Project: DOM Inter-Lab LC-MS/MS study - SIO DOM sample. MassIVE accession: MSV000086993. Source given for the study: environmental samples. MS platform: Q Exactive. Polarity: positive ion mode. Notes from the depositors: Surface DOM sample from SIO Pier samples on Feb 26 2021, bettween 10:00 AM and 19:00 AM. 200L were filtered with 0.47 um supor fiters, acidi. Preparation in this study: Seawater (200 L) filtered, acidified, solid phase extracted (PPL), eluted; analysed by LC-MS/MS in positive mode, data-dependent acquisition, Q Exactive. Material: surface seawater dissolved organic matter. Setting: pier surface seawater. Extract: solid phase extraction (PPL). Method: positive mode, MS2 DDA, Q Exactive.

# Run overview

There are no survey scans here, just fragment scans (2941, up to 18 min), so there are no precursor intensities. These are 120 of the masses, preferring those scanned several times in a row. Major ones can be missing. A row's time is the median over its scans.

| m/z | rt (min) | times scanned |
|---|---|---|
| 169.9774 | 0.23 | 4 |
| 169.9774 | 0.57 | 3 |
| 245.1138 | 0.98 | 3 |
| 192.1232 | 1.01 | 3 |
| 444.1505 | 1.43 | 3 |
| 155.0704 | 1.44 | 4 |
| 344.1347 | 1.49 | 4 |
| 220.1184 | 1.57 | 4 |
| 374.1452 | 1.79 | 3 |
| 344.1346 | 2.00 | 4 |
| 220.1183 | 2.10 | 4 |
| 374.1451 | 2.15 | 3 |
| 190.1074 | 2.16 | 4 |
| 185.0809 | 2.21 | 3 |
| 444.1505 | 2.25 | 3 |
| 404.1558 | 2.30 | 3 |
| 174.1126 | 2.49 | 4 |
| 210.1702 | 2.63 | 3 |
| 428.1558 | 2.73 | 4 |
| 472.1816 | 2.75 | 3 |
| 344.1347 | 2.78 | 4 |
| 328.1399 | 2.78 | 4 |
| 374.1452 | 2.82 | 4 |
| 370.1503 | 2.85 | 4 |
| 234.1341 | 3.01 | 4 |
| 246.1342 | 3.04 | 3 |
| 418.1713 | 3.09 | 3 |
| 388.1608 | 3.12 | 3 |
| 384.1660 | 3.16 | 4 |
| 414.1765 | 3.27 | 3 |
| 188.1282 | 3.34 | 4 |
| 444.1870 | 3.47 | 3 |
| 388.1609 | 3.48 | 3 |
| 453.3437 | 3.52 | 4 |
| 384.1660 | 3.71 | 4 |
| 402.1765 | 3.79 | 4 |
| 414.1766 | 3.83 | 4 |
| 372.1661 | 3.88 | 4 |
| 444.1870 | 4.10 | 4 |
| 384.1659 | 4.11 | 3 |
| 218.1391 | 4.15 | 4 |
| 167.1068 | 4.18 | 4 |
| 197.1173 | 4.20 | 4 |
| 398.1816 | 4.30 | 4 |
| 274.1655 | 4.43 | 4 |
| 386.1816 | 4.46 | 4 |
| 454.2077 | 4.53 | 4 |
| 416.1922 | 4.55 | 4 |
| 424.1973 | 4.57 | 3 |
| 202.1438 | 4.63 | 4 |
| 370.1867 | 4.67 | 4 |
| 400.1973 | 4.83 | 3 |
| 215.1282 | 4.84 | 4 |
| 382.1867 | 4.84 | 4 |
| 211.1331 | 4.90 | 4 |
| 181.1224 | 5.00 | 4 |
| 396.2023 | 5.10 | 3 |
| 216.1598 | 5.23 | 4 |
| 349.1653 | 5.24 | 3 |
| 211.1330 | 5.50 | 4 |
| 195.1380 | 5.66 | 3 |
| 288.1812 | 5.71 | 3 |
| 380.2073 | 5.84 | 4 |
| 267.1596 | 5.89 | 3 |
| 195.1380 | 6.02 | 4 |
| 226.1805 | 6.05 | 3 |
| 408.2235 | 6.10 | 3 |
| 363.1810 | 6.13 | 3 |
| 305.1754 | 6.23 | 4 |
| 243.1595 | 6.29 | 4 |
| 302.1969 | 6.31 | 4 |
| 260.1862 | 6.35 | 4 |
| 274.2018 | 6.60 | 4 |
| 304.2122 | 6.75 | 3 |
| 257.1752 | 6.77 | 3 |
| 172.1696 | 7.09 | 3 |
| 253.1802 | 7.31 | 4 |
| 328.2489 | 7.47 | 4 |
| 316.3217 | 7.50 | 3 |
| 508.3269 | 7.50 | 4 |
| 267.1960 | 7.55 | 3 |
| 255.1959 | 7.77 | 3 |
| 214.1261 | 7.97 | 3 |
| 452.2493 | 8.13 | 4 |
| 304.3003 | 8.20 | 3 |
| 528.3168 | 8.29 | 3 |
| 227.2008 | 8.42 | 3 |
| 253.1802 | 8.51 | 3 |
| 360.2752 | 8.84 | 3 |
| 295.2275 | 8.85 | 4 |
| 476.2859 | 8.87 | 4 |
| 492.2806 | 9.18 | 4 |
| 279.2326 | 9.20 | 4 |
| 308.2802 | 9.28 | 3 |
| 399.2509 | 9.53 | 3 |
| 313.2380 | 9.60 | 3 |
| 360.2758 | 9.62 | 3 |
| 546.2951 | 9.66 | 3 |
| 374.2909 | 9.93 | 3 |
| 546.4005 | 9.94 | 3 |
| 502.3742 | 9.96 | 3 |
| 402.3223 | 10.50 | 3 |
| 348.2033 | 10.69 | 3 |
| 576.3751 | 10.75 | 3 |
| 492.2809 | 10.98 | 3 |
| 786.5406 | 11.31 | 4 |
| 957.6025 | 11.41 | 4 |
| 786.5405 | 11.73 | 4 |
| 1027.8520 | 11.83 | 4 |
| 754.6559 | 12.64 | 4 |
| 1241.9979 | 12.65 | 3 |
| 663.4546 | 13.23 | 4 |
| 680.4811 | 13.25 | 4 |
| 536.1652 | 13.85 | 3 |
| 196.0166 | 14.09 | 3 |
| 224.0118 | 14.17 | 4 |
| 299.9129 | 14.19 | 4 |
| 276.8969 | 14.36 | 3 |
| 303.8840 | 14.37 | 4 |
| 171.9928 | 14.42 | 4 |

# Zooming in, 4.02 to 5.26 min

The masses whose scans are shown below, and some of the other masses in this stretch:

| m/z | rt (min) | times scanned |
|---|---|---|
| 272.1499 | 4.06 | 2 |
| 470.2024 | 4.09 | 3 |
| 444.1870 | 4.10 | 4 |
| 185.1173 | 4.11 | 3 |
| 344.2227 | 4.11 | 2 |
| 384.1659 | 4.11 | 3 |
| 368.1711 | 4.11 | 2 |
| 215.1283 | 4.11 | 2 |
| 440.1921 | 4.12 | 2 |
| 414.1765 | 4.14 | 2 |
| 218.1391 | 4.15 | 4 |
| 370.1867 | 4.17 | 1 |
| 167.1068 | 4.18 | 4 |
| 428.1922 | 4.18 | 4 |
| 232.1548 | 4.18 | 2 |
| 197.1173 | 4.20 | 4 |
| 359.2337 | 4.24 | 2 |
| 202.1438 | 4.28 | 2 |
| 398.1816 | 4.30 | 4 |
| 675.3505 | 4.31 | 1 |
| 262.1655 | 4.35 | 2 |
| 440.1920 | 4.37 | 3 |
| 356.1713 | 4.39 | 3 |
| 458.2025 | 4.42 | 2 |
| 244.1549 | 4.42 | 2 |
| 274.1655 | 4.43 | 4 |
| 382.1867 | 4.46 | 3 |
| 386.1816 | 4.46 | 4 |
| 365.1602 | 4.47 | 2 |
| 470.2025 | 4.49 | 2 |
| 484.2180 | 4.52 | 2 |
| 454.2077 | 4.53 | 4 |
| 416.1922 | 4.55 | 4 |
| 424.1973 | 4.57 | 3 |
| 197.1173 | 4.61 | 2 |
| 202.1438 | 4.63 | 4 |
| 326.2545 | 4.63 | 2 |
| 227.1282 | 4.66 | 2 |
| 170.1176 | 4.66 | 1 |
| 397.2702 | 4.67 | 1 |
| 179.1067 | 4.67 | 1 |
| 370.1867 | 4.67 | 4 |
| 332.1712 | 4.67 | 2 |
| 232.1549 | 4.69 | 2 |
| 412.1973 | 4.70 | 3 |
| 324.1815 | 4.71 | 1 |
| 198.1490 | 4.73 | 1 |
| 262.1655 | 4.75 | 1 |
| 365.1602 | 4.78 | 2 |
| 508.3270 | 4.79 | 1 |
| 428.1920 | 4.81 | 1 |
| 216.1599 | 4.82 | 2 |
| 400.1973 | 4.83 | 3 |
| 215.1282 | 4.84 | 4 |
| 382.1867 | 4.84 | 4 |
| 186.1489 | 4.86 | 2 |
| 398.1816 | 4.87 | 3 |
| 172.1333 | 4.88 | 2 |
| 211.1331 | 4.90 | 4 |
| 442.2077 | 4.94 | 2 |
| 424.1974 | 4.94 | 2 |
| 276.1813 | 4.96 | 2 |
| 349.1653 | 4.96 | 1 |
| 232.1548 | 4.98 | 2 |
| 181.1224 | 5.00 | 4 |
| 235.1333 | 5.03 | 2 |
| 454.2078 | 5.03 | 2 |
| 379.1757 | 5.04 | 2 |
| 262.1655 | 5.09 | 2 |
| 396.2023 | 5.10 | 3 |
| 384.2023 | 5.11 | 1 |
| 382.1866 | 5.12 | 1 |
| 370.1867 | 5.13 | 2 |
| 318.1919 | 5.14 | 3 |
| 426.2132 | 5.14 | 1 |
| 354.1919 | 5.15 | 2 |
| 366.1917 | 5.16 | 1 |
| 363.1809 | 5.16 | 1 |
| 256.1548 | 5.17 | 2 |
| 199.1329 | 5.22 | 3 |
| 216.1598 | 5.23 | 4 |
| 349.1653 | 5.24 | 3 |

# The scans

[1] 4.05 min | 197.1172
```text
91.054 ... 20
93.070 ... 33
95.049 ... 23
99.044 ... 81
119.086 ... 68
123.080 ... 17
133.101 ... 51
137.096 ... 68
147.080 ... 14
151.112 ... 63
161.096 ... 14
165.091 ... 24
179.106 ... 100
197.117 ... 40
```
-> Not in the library, but it fragments like Methyl jasmonate (CCC=CCC1C(=O)CCC1CC(=O)OC) offset by -28.0313 = -C2H4. 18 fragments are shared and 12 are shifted. Ion C11H17O3+, neutral C11H16O3. The formula is firmer than the structure.
Peaks:
- 91.054 C7H7+
- 93.070 C7H9+
- 95.049 C6H7O+
- 119.086 C9H11+ loss of C2H6O3
- 133.101 C10H13+ loss of CH2O2 + H2O
- 137.096 C9H13O+ loss of C2H4O2
- 147.080 C10H11O+
- 151.112 C10H15O+ loss of CH2O2
- 161.096 C11H13O+ loss of 2 H2O
- 165.091 C10H13O2+ loss of CH4O
- 179.106 C11H15O2+ loss of H2O
- 197.117 C11H17O3+ (precursor)

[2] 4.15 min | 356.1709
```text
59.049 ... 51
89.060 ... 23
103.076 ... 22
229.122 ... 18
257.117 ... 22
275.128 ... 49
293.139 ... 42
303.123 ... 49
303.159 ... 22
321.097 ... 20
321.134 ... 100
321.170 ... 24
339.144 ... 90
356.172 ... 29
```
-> The ion is C17H26NO7+. Estimated probability 1.00.
Peaks:
- 59.049 C3H7O+
- 89.060 C4H9O2+
- 103.076 C5H11O2+
- 229.122 C15H17O2+
- 257.117 C16H17O3+
- 275.128 C16H19O4+
- 293.139 C16H21O5+ loss of CH5NO2
- 303.123 C17H19O5+ loss of 2 H2O + NH3
- 321.134 C17H21O6+ loss of H2O + NH3
- 339.144 C17H23O7+ loss of NH3
- 356.172 C17H26NO7+ (precursor)

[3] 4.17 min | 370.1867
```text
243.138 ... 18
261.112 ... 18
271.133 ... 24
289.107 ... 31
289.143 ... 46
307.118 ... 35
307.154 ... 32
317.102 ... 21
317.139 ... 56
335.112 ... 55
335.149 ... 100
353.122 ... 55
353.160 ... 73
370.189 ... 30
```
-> C18H28NO7+; most likely C18H24O7 as [M+NH4]+. No structure assigned. Estimated probability 0.99.
Peaks:
- 243.138 C16H19O2+
- 261.112 C15H17O4+
- 271.133 C17H19O3+
- 289.107 C16H17O5+
- 289.143 C17H21O4+
- 307.118 C16H19O6+
- 307.154 C17H23O5+ loss of CH5NO2
- 317.139 C18H21O5+ loss of 2 H2O + NH3
- 335.149 C18H23O6+ loss of H2O + NH3
- 353.160 C18H25O7+ loss of NH3
- 370.189 C18H28NO7+ (precursor)

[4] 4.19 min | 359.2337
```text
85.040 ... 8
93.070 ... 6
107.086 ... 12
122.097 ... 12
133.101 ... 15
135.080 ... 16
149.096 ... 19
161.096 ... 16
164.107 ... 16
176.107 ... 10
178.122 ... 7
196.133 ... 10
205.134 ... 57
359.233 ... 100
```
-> The ion is C21H31N2O3+. Estimated probability 0.93.
Peaks:
- 85.040 C3H5N2O+
- 93.070 C7H9+
- 107.086 C8H11+
- 122.097 C8H12N+
- 133.101 C10H13+
- 135.080 C9H11O+
- 149.096 C10H13O+
- 161.096 C11H13O+
- 164.107 C10H14NO+
- 176.107 C11H14NO+
- 178.122 C11H16NO+
- 196.133 C11H18NO2+
- 205.134 C12H17N2O+
- 359.233 C21H31N2O3+ (precursor)

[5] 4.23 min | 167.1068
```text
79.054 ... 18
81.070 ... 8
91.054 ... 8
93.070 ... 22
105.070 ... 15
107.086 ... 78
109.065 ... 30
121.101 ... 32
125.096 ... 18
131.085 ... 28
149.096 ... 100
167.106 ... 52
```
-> The ion is C10H15O2+. May be an in-source fragment. Estimated probability 1.00.
Peaks:
- 79.054 C6H7+ loss of C4H8O2
- 81.070 C6H9+ loss of C4H6O2
- 91.054 C7H7+ loss of C3H8O2
- 93.070 C7H9+ loss of C3H6O2
- 105.070 C8H9+ loss of C2H6O2
- 107.086 C8H11+ loss of C2H4O2
- 109.065 C7H9O+ loss of C3H6O
- 125.096 C8H13O+ loss of C2H2O
- 131.085 C10H11+ loss of 2 H2O
- 149.096 C10H13O+ loss of H2O
- 167.106 C10H15O2+ (precursor)

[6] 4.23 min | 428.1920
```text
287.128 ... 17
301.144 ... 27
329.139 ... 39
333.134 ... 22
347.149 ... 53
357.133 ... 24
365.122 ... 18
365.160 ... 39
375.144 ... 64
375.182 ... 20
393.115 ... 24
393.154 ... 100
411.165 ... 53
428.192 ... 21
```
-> C20H30NO9+; most likely C20H26O9 as [M+NH4]+. No structure assigned. Estimated probability 0.97.
Peaks:
- 287.128 C17H19O4+
- 301.144 C18H21O4+
- 329.139 C19H21O5+
- 333.134 C18H21O6+
- 347.149 C19H23O6+
- 357.133 C20H21O6+
- 365.160 C19H25O7+ loss of CH5NO2
- 375.144 C20H23O7+ loss of 2 H2O + NH3
- 393.154 C20H25O8+ loss of H2O + NH3
- 411.165 C20H27O9+ loss of NH3
- 428.192 C20H30NO9+ (precursor)

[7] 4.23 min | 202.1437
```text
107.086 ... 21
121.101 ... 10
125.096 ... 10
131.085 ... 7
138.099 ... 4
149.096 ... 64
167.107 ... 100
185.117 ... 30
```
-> C10H20NO3+; most likely C10H16O3 as [M+NH4]+. No structure assigned. Estimated probability 0.99. Likely class: Lactones.
Peaks:
- 107.086 C8H11+
- 125.096 C8H13O+ loss of C2H7NO2
- 131.085 C10H11+
- 149.096 C10H13O+ loss of 2 H2O + NH3
- 167.107 C10H15O2+ loss of H2O + NH3
- 185.117 C10H17O3+ loss of NH3
Possible structures for C10H16O3 [M+NH4]+ (probability):
- CC(=O)CCCCC1CCC(=O)O1 (in silico), p=0.17
- CC(=O)CCC1CC(=O)OC1(C)C, p=0.03
- 6,6-dimethyl-5-(2-oxopropyl)oxan-2-one, CC(=O)CC1CCC(=O)OC1(C)C, p=0.03
- something else, p=0.77

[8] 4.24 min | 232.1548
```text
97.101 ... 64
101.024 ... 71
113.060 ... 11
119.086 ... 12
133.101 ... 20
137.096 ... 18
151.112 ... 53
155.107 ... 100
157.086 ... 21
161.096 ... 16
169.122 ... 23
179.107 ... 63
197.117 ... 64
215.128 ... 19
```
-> The ion is C11H22NO4+. Estimated probability 1.00.
Peaks:
- 97.101 C7H13+
- 101.024 C4H5O3+
- 113.060 C6H9O2+
- 119.086 C9H11+
- 133.101 C10H13+
- 137.096 C9H13O+
- 151.112 C10H15O+
- 155.107 C9H15O2+ loss of C2H7NO2
- 157.086 C8H13O3+ loss of C3H9NO
- 161.096 C11H13O+
- 169.122 C10H17O2+ loss of CH5NO2
- 179.107 C11H15O2+ loss of 2 H2O + NH3
- 197.117 C11H17O3+ loss of H2O + NH3
- 215.128 C11H19O4+ loss of NH3

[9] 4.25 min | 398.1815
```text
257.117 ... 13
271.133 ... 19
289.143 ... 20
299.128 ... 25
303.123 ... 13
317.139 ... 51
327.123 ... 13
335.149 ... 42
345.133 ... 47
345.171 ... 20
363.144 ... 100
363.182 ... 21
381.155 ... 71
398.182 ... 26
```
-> C19H28NO8+; most likely C19H24O8 as [M+NH4]+. No structure assigned. Estimated probability 0.97.
Peaks:
- 257.117 C16H17O3+
- 271.133 C17H19O3+
- 289.143 C17H21O4+
- 299.128 C18H19O4+
- 303.123 C17H19O5+
- 317.139 C18H21O5+
- 327.123 C19H19O5+
- 335.149 C18H23O6+ loss of CH5NO2
- 345.133 C19H21O6+ loss of 2 H2O + NH3
- 363.144 C19H23O7+ loss of H2O + NH3
- 381.155 C19H25O8+ loss of NH3
- 398.182 C19H28NO8+ (precursor)

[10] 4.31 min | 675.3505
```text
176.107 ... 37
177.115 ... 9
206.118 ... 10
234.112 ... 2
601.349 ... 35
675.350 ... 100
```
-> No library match. Candidate ion formulas, none certain: C35H51N2O11+ 0.10. Losses from the precursor: C2H2O3 to 601.349.

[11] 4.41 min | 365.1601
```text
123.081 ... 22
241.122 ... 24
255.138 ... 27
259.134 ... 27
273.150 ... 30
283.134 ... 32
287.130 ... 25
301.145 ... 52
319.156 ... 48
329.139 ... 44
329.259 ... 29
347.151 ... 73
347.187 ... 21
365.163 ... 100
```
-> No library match. Candidate ion formulas, none certain: C20H21N4O3+ 0.14. Losses from the precursor: 2 H2O to 329.139, CH2O2 + H2O to 301.145.

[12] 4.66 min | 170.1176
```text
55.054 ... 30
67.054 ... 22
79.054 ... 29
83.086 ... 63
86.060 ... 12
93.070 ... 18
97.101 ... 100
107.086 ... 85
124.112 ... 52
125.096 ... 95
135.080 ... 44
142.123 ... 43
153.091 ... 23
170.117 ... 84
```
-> The ion is C9H16NO2+. May be an in-source fragment. Estimated probability 1.00.
Peaks:
- 55.054 C4H7+
- 67.054 C5H7+
- 79.054 C6H7+ loss of C3H9NO2
- 83.086 C6H11+ loss of C3H5NO2
- 86.060 C4H8NO+ loss of C5H8O
- 93.070 C7H9+ loss of C2H7NO2
- 97.101 C7H13+ loss of C2H3NO2
- 107.086 C8H11+ loss of CH5NO2
- 124.112 C8H14N+ loss of CH2O2
- 125.096 C8H13O+ loss of CH3NO
- 135.080 C9H11O+ loss of H2O + NH3
- 142.123 C8H16NO+ loss of CO
- 153.091 C9H13O2+ loss of NH3
- 170.117 C9H16NO2+ (precursor)

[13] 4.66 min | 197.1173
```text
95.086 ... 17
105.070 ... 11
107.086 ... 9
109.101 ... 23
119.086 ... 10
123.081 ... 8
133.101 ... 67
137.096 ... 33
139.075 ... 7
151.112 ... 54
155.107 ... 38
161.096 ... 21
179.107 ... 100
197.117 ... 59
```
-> The ion is C11H17O3+. Estimated probability 1.00.
Peaks:
- 95.086 C7H11+
- 105.070 C8H9+ loss of C3H8O3
- 107.086 C8H11+ loss of C3H6O3
- 109.101 C8H13+ loss of C3H4O3
- 119.086 C9H11+ loss of C2H6O3
- 133.101 C10H13+ loss of CH2O2 + H2O
- 137.096 C9H13O+ loss of C2H4O2
- 139.075 C8H11O2+ loss of C3H6O
- 151.112 C10H15O+ loss of CH2O2
- 155.107 C9H15O2+ loss of C2H2O
- 161.096 C11H13O+ loss of 2 H2O
- 179.107 C11H15O2+ loss of H2O
- 197.117 C11H17O3+ (precursor)

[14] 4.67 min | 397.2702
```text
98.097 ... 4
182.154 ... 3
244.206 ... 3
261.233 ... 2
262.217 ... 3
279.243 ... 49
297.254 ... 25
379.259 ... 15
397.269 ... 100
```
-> C21H37N2O5+; most likely C21H36N2O5 as [M+H]+. No structure assigned. Estimated probability 0.85.
Peaks:
- 98.097 C6H12N+
- 182.154 C11H20NO+
- 244.206 C17H26N+
- 261.233 C17H29N2+
- 262.217 C17H28NO+
- 279.243 C17H31N2O+
- 297.254 C17H33N2O2+
- 379.259 C21H35N2O4+ loss of H2O
- 397.269 C21H37N2O5+ (precursor)

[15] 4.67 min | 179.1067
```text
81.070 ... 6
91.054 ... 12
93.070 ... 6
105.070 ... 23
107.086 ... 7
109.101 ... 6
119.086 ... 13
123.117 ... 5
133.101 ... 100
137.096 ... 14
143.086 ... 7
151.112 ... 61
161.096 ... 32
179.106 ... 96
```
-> The ion is C11H15O2+. May be an in-source fragment. Estimated probability 1.00.
Peaks:
- 81.070 C6H9+ loss of C5H6O2
- 91.054 C7H7+ loss of C4H8O2
- 93.070 C7H9+ loss of C4H6O2
- 105.070 C8H9+ loss of C3H6O2
- 107.086 C8H11+ loss of C3H4O2
- 109.101 C8H13+ loss of C3H2O2
- 119.086 C9H11+ loss of C2H4O2
- 123.117 C9H15+ loss of C2O2
- 133.101 C10H13+ loss of CH2O2
- 137.096 C9H13O+ loss of C2H2O
- 143.086 C11H11+ loss of 2 H2O
- 151.112 C10H15O+ loss of CO
- 161.096 C11H13O+ loss of H2O
- 179.106 C11H15O2+ (precursor)

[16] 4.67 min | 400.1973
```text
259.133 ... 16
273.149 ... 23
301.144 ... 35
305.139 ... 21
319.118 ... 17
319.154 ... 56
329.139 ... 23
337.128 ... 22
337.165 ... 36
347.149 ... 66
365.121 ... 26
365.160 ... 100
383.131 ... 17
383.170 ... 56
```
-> C19H30NO8+; most likely C19H26O8 as [M+NH4]+. No structure assigned. Estimated probability 0.94.
Peaks:
- 259.133 C16H19O3+
- 273.149 C17H21O3+
- 301.144 C18H21O4+
- 305.139 C17H21O5+
- 319.118 C17H19O6+
- 319.154 C18H23O5+
- 329.139 C19H21O5+
- 337.128 C17H21O7+
- 337.165 C18H25O6+ loss of CH5NO2
- 347.149 C19H23O6+ loss of 2 H2O + NH3
- 365.160 C19H25O7+ loss of H2O + NH3
- 383.170 C19H27O8+ loss of NH3

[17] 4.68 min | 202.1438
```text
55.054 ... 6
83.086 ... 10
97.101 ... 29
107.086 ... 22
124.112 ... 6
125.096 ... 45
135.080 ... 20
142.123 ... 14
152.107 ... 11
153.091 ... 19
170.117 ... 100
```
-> The ion is C10H20NO3+. Estimated probability 1.00. Likely class: Fatty Acyls.
Peaks:
- 55.054 C4H7+
- 83.086 C6H11+
- 97.101 C7H13+
- 107.086 C8H11+
- 124.112 C8H14N+ loss of C2H6O3
- 125.096 C8H13O+ loss of C2H7NO2
- 135.080 C9H11O+
- 142.123 C8H16NO+ loss of C2H4O2
- 152.107 C9H14NO+
- 153.091 C9H13O2+
- 170.117 C9H16NO2+ loss of CH4O

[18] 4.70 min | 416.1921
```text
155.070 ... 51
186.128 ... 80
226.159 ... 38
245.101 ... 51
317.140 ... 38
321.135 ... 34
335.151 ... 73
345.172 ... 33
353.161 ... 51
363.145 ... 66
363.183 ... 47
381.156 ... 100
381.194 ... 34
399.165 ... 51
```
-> The ion is C19H30NO9+. Estimated probability 0.98.
Peaks:
- 155.070 C8H11O3+
- 186.128 C13H16N+
- 226.159 C16H20N+
- 363.145 C19H23O7+ loss of 2 H2O + NH3
- 381.156 C19H25O8+ loss of H2O + NH3
- 399.165 C19H27O9+ loss of NH3

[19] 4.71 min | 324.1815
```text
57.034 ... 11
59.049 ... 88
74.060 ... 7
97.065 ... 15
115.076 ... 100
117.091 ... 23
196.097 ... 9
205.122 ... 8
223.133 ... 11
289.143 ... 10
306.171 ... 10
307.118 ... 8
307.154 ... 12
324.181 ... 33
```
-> The ion is C17H26NO5+. Estimated probability 0.95.
Peaks:
- 57.034 C3H5O+
- 59.049 C3H7O+
- 74.060 C3H8NO+
- 97.065 C6H9O+
- 115.076 C6H11O2+
- 117.091 C6H13O2+
- 196.097 C10H14NO3+
- 205.122 C13H17O2+
- 223.133 C13H19O3+
- 289.143 C17H21O4+ loss of H2O + NH3
- 306.171 C17H24NO4+ loss of H2O
- 307.154 C17H23O5+ loss of NH3
- 324.181 C17H26NO5+ (precursor)

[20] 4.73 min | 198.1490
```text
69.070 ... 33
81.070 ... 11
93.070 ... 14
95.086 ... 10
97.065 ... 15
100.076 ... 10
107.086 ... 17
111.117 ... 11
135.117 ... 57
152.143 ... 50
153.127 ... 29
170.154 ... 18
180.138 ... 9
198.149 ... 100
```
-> The ion is C11H20NO2+. Estimated probability 1.00.
Peaks:
- 69.070 C5H9+
- 81.070 C6H9+
- 93.070 C7H9+
- 95.086 C7H11+
- 97.065 C6H9O+
- 100.076 C5H10NO+ loss of C6H10O
- 107.086 C8H11+ loss of C3H9NO2
- 111.117 C8H15+ loss of C3H5NO2
- 135.117 C10H15+ loss of CH5NO2
- 152.143 C10H18N+ loss of CH2O2
- 153.127 C10H17O+ loss of CH3NO
- 170.154 C10H20NO+ loss of CO
- 180.138 C11H18NO+ loss of H2O
- 198.149 C11H20NO2+ (precursor)

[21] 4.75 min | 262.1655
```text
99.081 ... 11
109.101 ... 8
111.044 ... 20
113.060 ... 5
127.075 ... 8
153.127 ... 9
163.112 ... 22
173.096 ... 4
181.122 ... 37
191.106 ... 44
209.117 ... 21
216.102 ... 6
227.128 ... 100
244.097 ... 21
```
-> C12H24NO5+; most likely C12H20O5 as [M+NH4]+. No structure assigned. Estimated probability 0.96.
Peaks:
- 99.081 C6H11O+
- 109.101 C8H13+
- 111.044 C6H7O2+
- 113.060 C6H9O2+
- 127.075 C7H11O2+
- 153.127 C10H17O+
- 163.112 C11H15O+
- 173.096 C12H13O+
- 181.122 C11H17O2+
- 191.106 C12H15O2+
- 209.117 C12H17O3+ loss of 2 H2O + NH3
- 227.128 C12H19O4+ loss of H2O + NH3

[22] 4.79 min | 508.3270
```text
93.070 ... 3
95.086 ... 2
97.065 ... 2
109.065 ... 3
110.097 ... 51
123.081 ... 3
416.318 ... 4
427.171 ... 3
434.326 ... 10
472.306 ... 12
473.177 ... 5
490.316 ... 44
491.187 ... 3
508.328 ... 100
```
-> The ion is C28H46NO7+. Estimated probability 1.00.
Peaks:
- 93.070 C7H9+
- 95.086 C7H11+
- 97.065 C6H9O+
- 109.065 C7H9O+
- 110.097 C7H12N+
- 416.318 C26H42NO3+ loss of C2H4O4
- 434.326 C26H44NO4+ loss of C2H2O3
- 472.306 C28H42NO5+ loss of 2 H2O
- 490.316 C28H44NO6+ loss of H2O
- 508.328 C28H46NO7+ (precursor)

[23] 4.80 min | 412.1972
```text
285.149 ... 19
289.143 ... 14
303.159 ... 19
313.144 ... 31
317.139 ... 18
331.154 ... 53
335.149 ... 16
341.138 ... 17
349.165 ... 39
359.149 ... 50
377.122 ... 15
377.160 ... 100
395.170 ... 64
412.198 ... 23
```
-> C20H30NO8+; most likely C20H26O8 as [M+NH4]+. No structure assigned. Estimated probability 0.98.
Peaks:
- 285.149 C18H21O3+
- 289.143 C17H21O4+
- 303.159 C18H23O4+
- 313.144 C19H21O4+
- 317.139 C18H21O5+
- 331.154 C19H23O5+
- 335.149 C18H23O6+ loss of C2H7NO2
- 341.138 C20H21O5+
- 349.165 C19H25O6+ loss of CH5NO2
- 359.149 C20H23O6+ loss of 2 H2O + NH3
- 377.160 C20H25O7+ loss of H2O + NH3
- 395.170 C20H27O8+ loss of NH3
- 412.198 C20H30NO8+ (precursor)

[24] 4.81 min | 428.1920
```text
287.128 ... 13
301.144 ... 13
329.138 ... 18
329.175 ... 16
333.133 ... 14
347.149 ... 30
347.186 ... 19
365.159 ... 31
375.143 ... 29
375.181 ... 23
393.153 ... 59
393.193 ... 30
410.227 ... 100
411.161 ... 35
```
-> C20H30NO9+; most likely C20H26O9 as [M+NH4]+. No structure assigned.

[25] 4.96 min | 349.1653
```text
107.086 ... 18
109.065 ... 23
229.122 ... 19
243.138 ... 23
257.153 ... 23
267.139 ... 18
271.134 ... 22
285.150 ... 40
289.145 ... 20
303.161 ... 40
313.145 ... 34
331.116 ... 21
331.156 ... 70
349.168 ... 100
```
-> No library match. No formula scored well. Losses from the precursor: 2 H2O to 313.145, CH2O2 + H2O to 285.150. Small ions: 109.065 C7H9O+, 107.086 C8H11+.

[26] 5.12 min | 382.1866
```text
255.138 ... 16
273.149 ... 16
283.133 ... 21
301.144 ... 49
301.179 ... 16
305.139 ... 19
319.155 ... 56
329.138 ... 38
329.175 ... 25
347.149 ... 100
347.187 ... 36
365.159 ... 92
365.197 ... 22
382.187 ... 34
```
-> C19H28NO7+; most likely C19H24O7 as [M+NH4]+. No structure assigned. Estimated probability 0.95.
Peaks:
- 255.138 C17H19O2+
- 273.149 C17H21O3+
- 283.133 C18H19O3+
- 301.144 C18H21O4+
- 305.139 C17H21O5+ loss of C2H7NO2
- 319.155 C18H23O5+ loss of CH5NO2
- 329.138 C19H21O5+ loss of 2 H2O + NH3
- 347.149 C19H23O6+ loss of H2O + NH3
- 365.159 C19H25O7+ loss of NH3
- 382.187 C19H28NO7+ (precursor)

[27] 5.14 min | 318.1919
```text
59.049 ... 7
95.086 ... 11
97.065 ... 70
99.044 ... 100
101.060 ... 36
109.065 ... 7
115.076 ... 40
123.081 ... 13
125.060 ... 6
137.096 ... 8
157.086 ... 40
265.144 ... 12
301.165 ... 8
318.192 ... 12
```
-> The ion is C15H28NO6+. Estimated probability 0.98.
Peaks:
- 59.049 C3H7O+
- 95.086 C7H11+
- 97.065 C6H9O+
- 99.044 C5H7O2+
- 101.060 C5H9O2+
- 109.065 C7H9O+
- 115.076 C6H11O2+
- 125.060 C7H9O2+
- 137.096 C9H13O+
- 157.086 C8H13O3+
- 265.144 C15H21O4+ loss of 2 H2O + NH3
- 301.165 C15H25O6+ loss of NH3
- 318.192 C15H28NO6+ (precursor)

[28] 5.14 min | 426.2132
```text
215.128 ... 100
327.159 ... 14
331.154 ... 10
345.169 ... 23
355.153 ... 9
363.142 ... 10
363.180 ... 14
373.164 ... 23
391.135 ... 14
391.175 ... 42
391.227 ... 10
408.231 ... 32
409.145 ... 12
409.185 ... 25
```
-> C21H32NO8+; most likely C21H28O8 as [M+NH4]+. No structure assigned. Estimated probability 0.94.
Peaks:
- 215.128 C11H19O4+
- 327.159 C20H23O4+
- 331.154 C19H23O5+
- 345.169 C20H25O5+
- 355.153 C21H23O5+
- 363.180 C20H27O6+ loss of CH5NO2
- 373.164 C21H25O6+ loss of 2 H2O + NH3
- 391.175 C21H27O7+ loss of H2O + NH3
- 409.185 C21H29O8+ loss of NH3

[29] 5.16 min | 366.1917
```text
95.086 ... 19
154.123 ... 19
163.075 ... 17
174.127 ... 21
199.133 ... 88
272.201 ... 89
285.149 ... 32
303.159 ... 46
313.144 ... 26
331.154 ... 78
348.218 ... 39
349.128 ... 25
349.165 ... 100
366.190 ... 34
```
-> The ion is C19H28NO6+. Estimated probability 1.00.
Peaks:
- 95.086 C7H11+
- 154.123 C9H16NO+
- 163.075 C10H11O2+
- 174.127 C12H16N+
- 199.133 C11H19O3+
- 285.149 C18H21O3+
- 303.159 C18H23O4+ loss of CH5NO2
- 313.144 C19H21O4+ loss of 2 H2O + NH3
- 331.154 C19H23O5+ loss of H2O + NH3
- 349.165 C19H25O6+ loss of NH3
- 366.190 C19H28NO6+ (precursor)

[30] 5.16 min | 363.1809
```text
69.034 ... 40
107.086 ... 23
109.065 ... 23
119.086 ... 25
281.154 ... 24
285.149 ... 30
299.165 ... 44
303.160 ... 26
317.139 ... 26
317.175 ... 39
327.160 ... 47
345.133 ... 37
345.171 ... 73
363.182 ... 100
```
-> The ion is C20H27O6+. Estimated probability 1.00.
Peaks:
- 69.034 C4H5O+
- 107.086 C8H11+
- 109.065 C7H9O+
- 119.086 C9H11+
- 281.154 C19H21O2+
- 285.149 C18H21O3+ loss of C2H6O3
- 299.165 C19H23O3+ loss of CH2O2 + H2O
- 303.160 C18H23O4+ loss of C2H4O2
- 317.139 C18H21O5+ loss of C2H6O
- 317.175 C19H25O4+ loss of CH2O2
- 327.160 C20H23O4+ loss of 2 H2O
- 345.171 C20H25O5+ loss of H2O
- 363.182 C20H27O6+ (precursor)

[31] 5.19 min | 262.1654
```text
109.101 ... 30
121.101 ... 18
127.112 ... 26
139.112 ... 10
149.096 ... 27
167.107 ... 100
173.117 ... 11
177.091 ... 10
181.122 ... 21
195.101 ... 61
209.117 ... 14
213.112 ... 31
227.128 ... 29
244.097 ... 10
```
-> C12H24NO5+; most likely C12H20O5 as [M+NH4]+. No structure assigned. Estimated probability 0.99.
Peaks:
- 109.101 C8H13+
- 127.112 C8H15O+
- 139.112 C9H15O+
- 149.096 C10H13O+
- 167.107 C10H15O2+
- 173.117 C9H17O3+ loss of C3H7NO2
- 177.091 C11H13O2+
- 181.122 C11H17O2+
- 195.101 C11H15O3+
- 209.117 C12H17O3+ loss of 2 H2O + NH3
- 213.112 C11H17O4+
- 227.128 C12H19O4+ loss of H2O + NH3

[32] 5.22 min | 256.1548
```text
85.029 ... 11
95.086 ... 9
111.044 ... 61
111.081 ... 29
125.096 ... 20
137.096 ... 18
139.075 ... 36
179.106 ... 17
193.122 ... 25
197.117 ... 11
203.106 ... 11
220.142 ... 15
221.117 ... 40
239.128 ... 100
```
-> C13H22NO4+; most likely C13H18O4 as [M+NH4]+. No structure assigned. Estimated probability 0.94.
Peaks:
- 85.029 C4H5O2+
- 95.086 C7H11+
- 111.044 C6H7O2+
- 111.081 C7H11O+
- 125.096 C8H13O+
- 137.096 C9H13O+
- 139.075 C8H11O2+
- 179.106 C11H15O2+ loss of C2H7NO2
- 193.122 C12H17O2+ loss of CH5NO2
- 197.117 C11H17O3+ loss of C2H5NO
- 203.106 C13H15O2+ loss of 2 H2O + NH3
- 221.117 C13H17O3+ loss of H2O + NH3
- 239.128 C13H19O4+ loss of NH3

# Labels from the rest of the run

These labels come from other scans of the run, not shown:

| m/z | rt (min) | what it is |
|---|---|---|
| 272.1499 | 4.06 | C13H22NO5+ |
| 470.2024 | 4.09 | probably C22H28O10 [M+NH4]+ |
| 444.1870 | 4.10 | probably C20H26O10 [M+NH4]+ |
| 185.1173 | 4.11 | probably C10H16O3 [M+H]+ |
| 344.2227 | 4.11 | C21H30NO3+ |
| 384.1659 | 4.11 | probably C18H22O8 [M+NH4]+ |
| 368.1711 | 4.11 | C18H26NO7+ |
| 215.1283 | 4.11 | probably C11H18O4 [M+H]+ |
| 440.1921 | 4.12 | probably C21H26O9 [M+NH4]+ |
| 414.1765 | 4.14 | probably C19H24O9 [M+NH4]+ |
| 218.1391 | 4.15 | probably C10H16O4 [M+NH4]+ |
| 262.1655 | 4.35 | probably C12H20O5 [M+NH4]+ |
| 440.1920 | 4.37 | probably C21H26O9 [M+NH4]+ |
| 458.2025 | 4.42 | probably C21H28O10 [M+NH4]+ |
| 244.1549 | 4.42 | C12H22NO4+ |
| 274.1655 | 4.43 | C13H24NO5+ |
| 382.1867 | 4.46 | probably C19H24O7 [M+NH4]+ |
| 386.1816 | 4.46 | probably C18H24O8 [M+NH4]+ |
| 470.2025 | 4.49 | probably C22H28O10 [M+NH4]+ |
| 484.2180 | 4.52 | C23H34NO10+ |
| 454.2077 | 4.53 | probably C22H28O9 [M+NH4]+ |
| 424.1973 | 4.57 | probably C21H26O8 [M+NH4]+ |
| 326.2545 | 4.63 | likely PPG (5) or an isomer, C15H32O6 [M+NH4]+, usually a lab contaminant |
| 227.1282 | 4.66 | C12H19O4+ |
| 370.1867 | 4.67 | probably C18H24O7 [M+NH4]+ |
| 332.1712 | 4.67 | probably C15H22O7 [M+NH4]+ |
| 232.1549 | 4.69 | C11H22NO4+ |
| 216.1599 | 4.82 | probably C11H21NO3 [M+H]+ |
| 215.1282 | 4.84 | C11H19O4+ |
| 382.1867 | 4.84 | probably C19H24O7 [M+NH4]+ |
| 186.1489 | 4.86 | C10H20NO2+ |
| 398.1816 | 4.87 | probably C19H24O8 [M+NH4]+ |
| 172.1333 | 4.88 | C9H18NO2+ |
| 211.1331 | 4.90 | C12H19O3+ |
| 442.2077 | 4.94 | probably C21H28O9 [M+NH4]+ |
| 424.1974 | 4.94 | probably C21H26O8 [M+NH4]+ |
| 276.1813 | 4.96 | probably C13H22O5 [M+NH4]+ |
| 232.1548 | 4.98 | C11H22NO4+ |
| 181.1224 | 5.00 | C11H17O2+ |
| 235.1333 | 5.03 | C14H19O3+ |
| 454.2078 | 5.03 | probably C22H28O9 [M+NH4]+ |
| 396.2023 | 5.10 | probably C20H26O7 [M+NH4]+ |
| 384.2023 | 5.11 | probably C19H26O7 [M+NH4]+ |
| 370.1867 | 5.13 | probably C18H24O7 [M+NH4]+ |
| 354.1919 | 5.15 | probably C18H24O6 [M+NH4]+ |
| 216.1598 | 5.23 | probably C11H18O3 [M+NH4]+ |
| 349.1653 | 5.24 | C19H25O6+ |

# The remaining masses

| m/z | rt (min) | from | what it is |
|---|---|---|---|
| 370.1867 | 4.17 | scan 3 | probably C18H24O7 [M+NH4]+ |
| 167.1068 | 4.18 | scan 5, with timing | probably [M+H-H2O]+ of the molecule that gives 185.1173 (C10H16O3) |
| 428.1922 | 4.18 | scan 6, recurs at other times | probably C20H26O9 [M+NH4]+ (perhaps background, or a peak's tail) |
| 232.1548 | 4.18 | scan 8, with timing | probably [M+NH4]+ of the molecule that gives 215.1283 (C11H18O4) |
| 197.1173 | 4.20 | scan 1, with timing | probably [M+H-H2O]+ of the molecule that gives 215.1283 (C11H18O4) |
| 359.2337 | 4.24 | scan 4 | C21H31N2O3+ |
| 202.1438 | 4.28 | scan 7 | probably C10H16O3 [M+NH4]+ |
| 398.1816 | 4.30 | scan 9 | probably C19H24O8 [M+NH4]+ |
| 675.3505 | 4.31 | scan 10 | not assigned |
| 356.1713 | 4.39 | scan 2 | C17H26NO7+ |
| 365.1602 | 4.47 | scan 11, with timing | probably [M+H]+ of the molecule that gives 382.1867 (C19H24O7) |
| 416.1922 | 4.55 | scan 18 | C19H30NO9+ |
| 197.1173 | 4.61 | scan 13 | C11H17O3+ |
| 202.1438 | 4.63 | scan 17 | C10H20NO3+ |
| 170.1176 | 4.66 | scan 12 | C9H16NO2+ |
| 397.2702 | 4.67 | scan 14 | probably C21H36N2O5 [M+H]+ |
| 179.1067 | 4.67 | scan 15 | C11H15O2+ |
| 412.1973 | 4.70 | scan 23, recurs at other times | probably C20H26O8 [M+NH4]+ (perhaps background, or a peak's tail) |
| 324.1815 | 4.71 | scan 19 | C17H26NO5+ |
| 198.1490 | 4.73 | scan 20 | C11H20NO2+ |
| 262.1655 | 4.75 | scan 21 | probably C12H20O5 [M+NH4]+ |
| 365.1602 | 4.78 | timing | probably [M+H-H2O]+ of the molecule that gives 400.1973 (C19H26O8) |
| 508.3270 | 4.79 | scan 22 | C28H46NO7+ |
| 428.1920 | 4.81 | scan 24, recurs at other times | probably C20H26O9 [M+NH4]+ (perhaps background, or a peak's tail) |
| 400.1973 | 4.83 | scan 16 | probably C19H26O8 [M+NH4]+ |
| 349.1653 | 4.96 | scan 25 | not assigned |
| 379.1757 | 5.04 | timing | probably [M+H]+ of the molecule that gives 396.2023 (C20H26O7) |
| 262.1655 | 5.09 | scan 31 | probably C12H20O5 [M+NH4]+ |
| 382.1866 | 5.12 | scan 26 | probably C19H24O7 [M+NH4]+ |
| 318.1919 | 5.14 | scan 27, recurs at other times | C15H28NO6+ (perhaps background, or a peak's tail) |
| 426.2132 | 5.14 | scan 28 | probably C21H28O8 [M+NH4]+ |
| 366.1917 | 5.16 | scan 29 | C19H28NO6+ |
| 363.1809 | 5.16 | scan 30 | C20H27O6+ |
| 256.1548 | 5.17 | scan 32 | probably C13H18O4 [M+NH4]+ |
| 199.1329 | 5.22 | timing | probably [M+H]+ of the molecule that gives 216.1598 (C11H18O3) |

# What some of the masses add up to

- At 4.11 min, 2 masses probably come from one molecule, C10H16O3: 185.1173 [M+H]+ and 167.1068 [M+H-H2O]+.
- At 4.11 min, 3 masses probably come from one molecule, C11H18O4: 215.1283 [M+H]+, 232.1548 [M+NH4]+ and 197.1173 [M+H-H2O]+.
- At 4.46 min, 2 masses probably come from one molecule, C19H24O7: 382.1867 [M+NH4]+ and 365.1602 [M+H]+.
- At 4.83 min, 2 masses probably come from one molecule, C19H26O8: 400.1973 [M+NH4]+ and 365.1602 [M+H-H2O]+.
- At 5.10 min, 2 masses probably come from one molecule, C20H26O7: 396.2023 [M+NH4]+ and 379.1757 [M+H]+.
- At 5.23 min, 2 masses probably come from one molecule, C11H18O3: 216.1598 [M+NH4]+ and 199.1329 [M+H]+.